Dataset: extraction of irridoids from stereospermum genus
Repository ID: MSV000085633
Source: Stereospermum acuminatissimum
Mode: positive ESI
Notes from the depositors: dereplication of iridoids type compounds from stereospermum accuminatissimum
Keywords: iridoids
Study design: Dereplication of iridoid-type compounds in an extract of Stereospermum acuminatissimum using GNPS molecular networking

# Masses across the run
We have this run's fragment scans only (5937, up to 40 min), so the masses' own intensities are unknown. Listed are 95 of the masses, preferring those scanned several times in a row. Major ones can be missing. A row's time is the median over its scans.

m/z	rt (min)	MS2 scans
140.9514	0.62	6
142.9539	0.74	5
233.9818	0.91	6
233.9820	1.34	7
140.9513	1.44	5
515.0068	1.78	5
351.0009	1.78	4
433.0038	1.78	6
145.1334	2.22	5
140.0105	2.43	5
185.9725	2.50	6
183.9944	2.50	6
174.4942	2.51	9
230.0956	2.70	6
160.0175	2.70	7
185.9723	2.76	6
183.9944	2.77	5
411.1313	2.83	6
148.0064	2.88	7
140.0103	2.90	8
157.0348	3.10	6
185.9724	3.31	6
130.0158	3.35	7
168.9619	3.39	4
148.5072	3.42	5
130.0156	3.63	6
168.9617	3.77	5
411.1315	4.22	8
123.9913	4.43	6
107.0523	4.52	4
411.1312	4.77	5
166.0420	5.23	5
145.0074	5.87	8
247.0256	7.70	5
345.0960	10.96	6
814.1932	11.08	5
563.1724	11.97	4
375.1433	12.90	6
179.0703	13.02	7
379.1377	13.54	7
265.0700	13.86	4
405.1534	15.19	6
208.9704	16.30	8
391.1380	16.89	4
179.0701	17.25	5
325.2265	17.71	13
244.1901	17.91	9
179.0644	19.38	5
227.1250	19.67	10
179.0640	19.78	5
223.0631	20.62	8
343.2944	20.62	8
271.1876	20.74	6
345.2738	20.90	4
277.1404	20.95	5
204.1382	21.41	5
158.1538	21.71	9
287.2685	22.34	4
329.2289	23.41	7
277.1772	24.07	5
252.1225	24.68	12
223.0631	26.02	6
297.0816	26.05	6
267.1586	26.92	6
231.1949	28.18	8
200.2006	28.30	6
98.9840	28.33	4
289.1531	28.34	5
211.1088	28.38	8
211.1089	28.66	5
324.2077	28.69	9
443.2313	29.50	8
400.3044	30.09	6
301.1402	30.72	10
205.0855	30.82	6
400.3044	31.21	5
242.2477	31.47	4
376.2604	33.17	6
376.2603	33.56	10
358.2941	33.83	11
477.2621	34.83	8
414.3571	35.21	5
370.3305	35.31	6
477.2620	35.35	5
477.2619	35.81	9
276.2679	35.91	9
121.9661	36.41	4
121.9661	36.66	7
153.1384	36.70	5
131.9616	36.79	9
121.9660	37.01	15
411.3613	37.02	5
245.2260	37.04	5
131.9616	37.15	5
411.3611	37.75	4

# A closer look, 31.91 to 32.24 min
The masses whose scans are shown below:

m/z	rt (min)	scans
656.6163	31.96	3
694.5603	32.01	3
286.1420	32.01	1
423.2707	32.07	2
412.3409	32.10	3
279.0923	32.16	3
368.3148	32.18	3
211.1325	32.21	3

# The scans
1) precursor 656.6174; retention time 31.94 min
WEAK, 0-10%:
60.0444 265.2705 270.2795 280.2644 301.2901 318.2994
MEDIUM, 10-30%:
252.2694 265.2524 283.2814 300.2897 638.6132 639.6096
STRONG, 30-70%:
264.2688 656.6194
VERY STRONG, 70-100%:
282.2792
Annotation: Likely formula C40H81NO5 ([M+H]+, ion C40H82NO5+). Confidence 0.94.
Peak formulas, by exact mass:
- 656.6194 precursor
- 318.2994 C18H40NO3+
- 300.2897 C18H38NO2+
- 282.2792 C18H36NO+
- 280.2644 C18H34NO+
- 270.2795 C17H36NO+
- 265.2524 C18H33O+
- 264.2688 C18H34N+
- 252.2694 C17H34N+
- 60.0444 C2H6NO+

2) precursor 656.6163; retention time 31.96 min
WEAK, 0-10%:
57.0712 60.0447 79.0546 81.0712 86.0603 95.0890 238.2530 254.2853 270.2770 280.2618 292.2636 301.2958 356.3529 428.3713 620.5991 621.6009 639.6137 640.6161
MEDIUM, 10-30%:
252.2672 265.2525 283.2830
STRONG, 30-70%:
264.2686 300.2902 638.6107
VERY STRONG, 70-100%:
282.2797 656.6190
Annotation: Likely formula C40H81NO5 ([M+H]+, ion C40H82NO5+). Confidence 0.94.
Peak formulas, by exact mass:
- 656.6190 precursor
- 638.6107 C40H80NO4+ (loss of H2O)
- 620.5991 C40H78NO3+ (loss of 2 H2O)
- 356.3529 C22H46NO2+
- 300.2902 C18H38NO2+
- 292.2636 C19H34NO+
- 282.2797 C18H36NO+
- 265.2525 C18H33O+
- 264.2686 C18H34N+
- 254.2853 C17H36N+
- 238.2530 C16H32N+
- 86.0603 C4H8NO+
- 79.0546 C6H7+
- 60.0447 C2H6NO+

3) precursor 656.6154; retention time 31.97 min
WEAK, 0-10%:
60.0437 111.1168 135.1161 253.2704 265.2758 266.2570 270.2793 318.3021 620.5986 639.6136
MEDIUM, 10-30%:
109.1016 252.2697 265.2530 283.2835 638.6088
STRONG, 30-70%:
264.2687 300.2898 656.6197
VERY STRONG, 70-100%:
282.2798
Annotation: Likely formula C40H81NO5 ([M+H]+, ion C40H82NO5+). Confidence 0.94.
Peak formulas, by exact mass:
- 656.6197 precursor
- 638.6088 C40H80NO4+ (loss of H2O)
- 620.5986 C40H78NO3+ (loss of 2 H2O)
- 300.2898 C18H38NO2+
- 282.2798 C18H36NO+
- 270.2793 C17H36NO+
- 265.2530 C18H33O+
- 264.2687 C18H34N+
- 135.1161 C10H15+
- 111.1168 C8H15+
- 109.1016 C8H13+
- 60.0437 C2H6NO+

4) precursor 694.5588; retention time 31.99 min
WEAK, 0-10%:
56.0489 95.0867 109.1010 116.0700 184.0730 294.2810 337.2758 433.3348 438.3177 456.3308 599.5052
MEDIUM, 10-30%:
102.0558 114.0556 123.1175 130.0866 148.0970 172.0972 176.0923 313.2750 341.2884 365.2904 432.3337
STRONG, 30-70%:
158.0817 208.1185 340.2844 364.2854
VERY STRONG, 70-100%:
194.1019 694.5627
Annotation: Tentative formulas, best first: C41H76NO7+ 0.81. If right, neutral C41H75NO7, [M+H]+. If C41H76NO7+: peaks explained: 599.5052 C39H67O4+, 456.3308 C25H46NO6+, 364.2854 C22H38NO3+, 340.2844 C20H38NO3+, 313.2750 C19H37O3+, 208.1185 C8H18NO5+, 194.1019 C7H16NO5+, 176.0923 C7H14NO4+, 172.0972 C8H14NO3+, 158.0817 C7H12NO3+, 148.0970 C6H14NO3+, 130.0866 C6H12NO2+, 123.1175 C9H15+, 116.0700 C5H10NO2+, 114.0556 C5H8NO2+, 109.1010 C8H13+, 102.0558 C4H8NO2+, 56.0489 C3H6N+.

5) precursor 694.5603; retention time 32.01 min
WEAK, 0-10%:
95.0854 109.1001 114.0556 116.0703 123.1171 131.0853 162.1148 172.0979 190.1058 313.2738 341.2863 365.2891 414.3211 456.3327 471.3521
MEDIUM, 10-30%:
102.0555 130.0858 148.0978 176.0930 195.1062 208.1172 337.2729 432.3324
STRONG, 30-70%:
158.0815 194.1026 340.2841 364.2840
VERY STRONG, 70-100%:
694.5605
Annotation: Tentative formulas, best first: C41H76NO7+ 0.79. If right, neutral C41H75NO7, [M+H]+. If C41H76NO7+: fragment formulas: 456.3327 C25H46NO6+, 432.3324 C23H46NO6+, 414.3211 C23H44NO5+, 364.2840 C22H38NO3+, 340.2841 C20H38NO3+, 337.2729 C21H37O3+, 313.2738 C19H37O3+, 208.1172 C8H18NO5+, 194.1026 C7H16NO5+, 172.0979 C8H14NO3+, 158.0815 C7H12NO3+, 148.0978 C6H14NO3+, 131.0853 C10H11+, 130.0858 C6H12NO2+, 123.1171 C9H15+, 116.0703 C5H10NO2+, 114.0556 C5H8NO2+, 102.0555 C4H8NO2+, 95.0854 C7H11+.

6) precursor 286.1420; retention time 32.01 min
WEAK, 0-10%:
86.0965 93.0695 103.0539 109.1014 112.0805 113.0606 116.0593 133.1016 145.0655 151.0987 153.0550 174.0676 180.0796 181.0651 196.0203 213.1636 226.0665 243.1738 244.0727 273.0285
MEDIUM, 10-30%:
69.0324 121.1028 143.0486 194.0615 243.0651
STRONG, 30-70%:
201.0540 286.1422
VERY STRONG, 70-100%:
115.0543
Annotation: Best ion formula, uncertain: C17H20NO3+. Confidence 0.85.
Peak formulas, by exact mass:
- 286.1422 precursor
- 201.0540 C12H9O3+ (loss of C5H11N)
- 181.0651 C13H9O+
- 153.0550 C8H9O3+
- 145.0655 C10H9O+
- 143.0486 C10H7O+
- 133.1016 C10H13+
- 115.0543 C9H7+
- 113.0606 C6H9O2+
- 109.1014 C8H13+
- 103.0539 C8H7+
- 93.0695 C7H9+
- 86.0965 C5H12N+

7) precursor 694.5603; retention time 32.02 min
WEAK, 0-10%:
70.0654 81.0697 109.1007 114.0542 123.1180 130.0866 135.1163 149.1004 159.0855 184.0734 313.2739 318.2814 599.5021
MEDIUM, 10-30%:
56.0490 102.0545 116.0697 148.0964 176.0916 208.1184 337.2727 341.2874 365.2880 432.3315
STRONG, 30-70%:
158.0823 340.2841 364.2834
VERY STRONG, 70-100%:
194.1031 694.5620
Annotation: Small ions: 148.0964 C6H14NO3+, 135.1163 C10H15+, 130.0866 C6H12NO2+, 109.1007 C8H13+, 102.0545 C4H8NO2+, 81.0697 C6H9+, 70.0654 C4H8N+, 56.0490 C3H6N+.

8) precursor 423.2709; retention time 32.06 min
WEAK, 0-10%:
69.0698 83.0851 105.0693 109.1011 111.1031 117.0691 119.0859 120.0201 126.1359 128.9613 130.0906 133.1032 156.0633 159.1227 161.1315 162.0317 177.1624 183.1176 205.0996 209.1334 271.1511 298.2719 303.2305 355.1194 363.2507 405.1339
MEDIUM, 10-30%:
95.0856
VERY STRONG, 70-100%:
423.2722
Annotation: Best ion formula, uncertain: C22H40NaO6+.

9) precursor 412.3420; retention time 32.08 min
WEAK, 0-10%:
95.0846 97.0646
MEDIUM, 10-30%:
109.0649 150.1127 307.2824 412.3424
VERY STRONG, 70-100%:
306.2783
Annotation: Ion formula C24H46NO4+; adduct and structure open. Confidence 0.99.
Peak formulas, by exact mass:
- 412.3424 precursor
- 306.2783 C20H36NO+
- 150.1127 C6H16NO3+
- 109.0649 C7H9O+
- 97.0646 C6H9O+
- 95.0846 C7H11+

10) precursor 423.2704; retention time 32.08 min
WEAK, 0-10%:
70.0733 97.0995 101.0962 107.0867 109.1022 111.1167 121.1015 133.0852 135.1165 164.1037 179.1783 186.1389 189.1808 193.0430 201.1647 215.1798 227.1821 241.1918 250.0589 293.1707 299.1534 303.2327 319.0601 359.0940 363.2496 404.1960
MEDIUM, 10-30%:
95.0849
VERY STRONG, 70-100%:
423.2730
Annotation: Best ion formula, uncertain: C22H40NaO6+. Confidence 0.78.
Peak formulas, by exact mass:
- 423.2730 precursor
- 363.2496 C20H36NaO4+ (loss of C2H4O2)
- 303.2327 C20H31O2+
- 215.1798 C16H23+
- 201.1647 C15H21+
- 135.1165 C10H15+
- 121.1015 C9H13+
- 111.1167 C8H15+
- 109.1022 C8H13+
- 101.0962 C6H13O+
- 95.0849 C7H11+

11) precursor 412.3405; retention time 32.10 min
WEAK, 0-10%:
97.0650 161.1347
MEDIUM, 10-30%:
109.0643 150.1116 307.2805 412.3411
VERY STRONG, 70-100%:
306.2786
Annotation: Ion formula C24H46NO4+; adduct and structure open. Confidence 0.99.
Peak formulas, by exact mass:
- 412.3411 precursor
- 306.2786 C20H36NO+
- 150.1116 C6H16NO3+
- 109.0643 C7H9O+
- 97.0650 C6H9O+

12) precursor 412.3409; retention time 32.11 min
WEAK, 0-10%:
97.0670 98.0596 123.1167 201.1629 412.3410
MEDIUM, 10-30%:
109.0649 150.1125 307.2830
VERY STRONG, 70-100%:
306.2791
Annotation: Ion formula C24H46NO4+; adduct and structure open. Confidence 0.99.
Peak formulas, by exact mass:
- 412.3410 precursor
- 306.2791 C20H36NO+
- 201.1629 C15H21+
- 150.1125 C6H16NO3+
- 123.1167 C9H15+
- 109.0649 C7H9O+
- 98.0596 C5H8NO+

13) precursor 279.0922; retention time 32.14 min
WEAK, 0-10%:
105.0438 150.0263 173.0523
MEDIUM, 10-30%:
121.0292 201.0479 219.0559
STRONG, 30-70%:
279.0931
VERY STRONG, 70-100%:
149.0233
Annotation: Ion formula C18H16OP+; adduct and structure open. Some main peaks are unassigned, so the spectrum may be mixed.

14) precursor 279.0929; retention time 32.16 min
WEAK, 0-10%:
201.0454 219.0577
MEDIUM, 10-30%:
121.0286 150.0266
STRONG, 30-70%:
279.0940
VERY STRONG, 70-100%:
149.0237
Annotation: Ion formula C18H16OP+; adduct and structure open. Some main peaks are unassigned, so the spectrum may be mixed.

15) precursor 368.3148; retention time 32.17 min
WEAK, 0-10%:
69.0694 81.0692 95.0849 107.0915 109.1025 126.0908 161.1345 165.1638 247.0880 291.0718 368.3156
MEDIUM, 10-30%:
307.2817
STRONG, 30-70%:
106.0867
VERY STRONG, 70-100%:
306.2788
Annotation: Likely formula C22H41NO3 ([M+H]+, ion C22H42NO3+). Confidence 0.86.
Peak formulas, by exact mass:
- 368.3156 precursor
- 306.2788 C20H36NO+ (loss of C2H6O2)
- 165.1638 C12H21+
- 126.0908 C7H12NO+
- 106.0867 C4H12NO2+
- 95.0849 C7H11+
- 81.0692 C6H9+
- 69.0694 C5H9+

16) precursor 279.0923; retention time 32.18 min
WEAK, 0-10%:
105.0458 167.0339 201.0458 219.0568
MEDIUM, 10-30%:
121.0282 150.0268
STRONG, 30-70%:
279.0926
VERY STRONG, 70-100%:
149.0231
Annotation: Ion formula C18H16OP+; adduct and structure open. Some main peaks are unassigned, so the spectrum may be mixed.

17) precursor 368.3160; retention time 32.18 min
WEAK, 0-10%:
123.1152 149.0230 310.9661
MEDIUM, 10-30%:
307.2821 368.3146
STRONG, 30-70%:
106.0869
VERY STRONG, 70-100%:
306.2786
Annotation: Likely formula C22H41NO3 ([M+H]+, ion C22H42NO3+). This scan alone may not settle the call. Confidence 0.79.
Peak formulas, by exact mass:
- 368.3146 precursor
- 306.2786 C20H36NO+ (loss of C2H6O2)
- 106.0869 C4H12NO2+

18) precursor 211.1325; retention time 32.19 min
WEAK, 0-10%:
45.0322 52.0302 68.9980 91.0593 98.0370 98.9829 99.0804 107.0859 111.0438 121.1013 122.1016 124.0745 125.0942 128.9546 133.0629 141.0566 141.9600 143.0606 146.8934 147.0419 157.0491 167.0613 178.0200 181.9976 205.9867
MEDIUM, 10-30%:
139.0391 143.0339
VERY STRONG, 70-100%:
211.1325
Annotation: Best ion formula, uncertain: C12H19O3+.

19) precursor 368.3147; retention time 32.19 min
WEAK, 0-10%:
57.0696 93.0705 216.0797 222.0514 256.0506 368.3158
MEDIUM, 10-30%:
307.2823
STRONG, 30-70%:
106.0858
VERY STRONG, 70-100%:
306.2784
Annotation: Likely formula C22H41NO3 ([M+H]+, ion C22H42NO3+). Confidence 0.85.
Peak formulas, by exact mass:
- 368.3158 precursor
- 306.2784 C20H36NO+ (loss of C2H6O2)
- 106.0858 C4H12NO2+
- 93.0705 C7H9+
- 57.0696 C4H9+

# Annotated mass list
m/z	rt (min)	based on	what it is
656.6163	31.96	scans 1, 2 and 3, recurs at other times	probably C40H81NO5 [M+H]+ (perhaps background, or a peak's tail)
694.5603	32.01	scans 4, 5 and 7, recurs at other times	unknown (perhaps background, or a peak's tail)
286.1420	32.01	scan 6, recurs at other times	tentatively C17H20NO3+ (perhaps background, or a peak's tail)
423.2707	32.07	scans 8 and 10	tentatively C22H40NaO6+
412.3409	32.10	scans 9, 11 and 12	C24H46NO4+
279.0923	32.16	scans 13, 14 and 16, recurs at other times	probably C18H16OP+ (the spectrum may be mixed) (perhaps background, or a peak's tail)
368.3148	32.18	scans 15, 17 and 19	probably C22H41NO3 [M+H]+
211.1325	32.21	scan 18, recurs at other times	tentatively C12H19O3+ (perhaps background, or a peak's tail)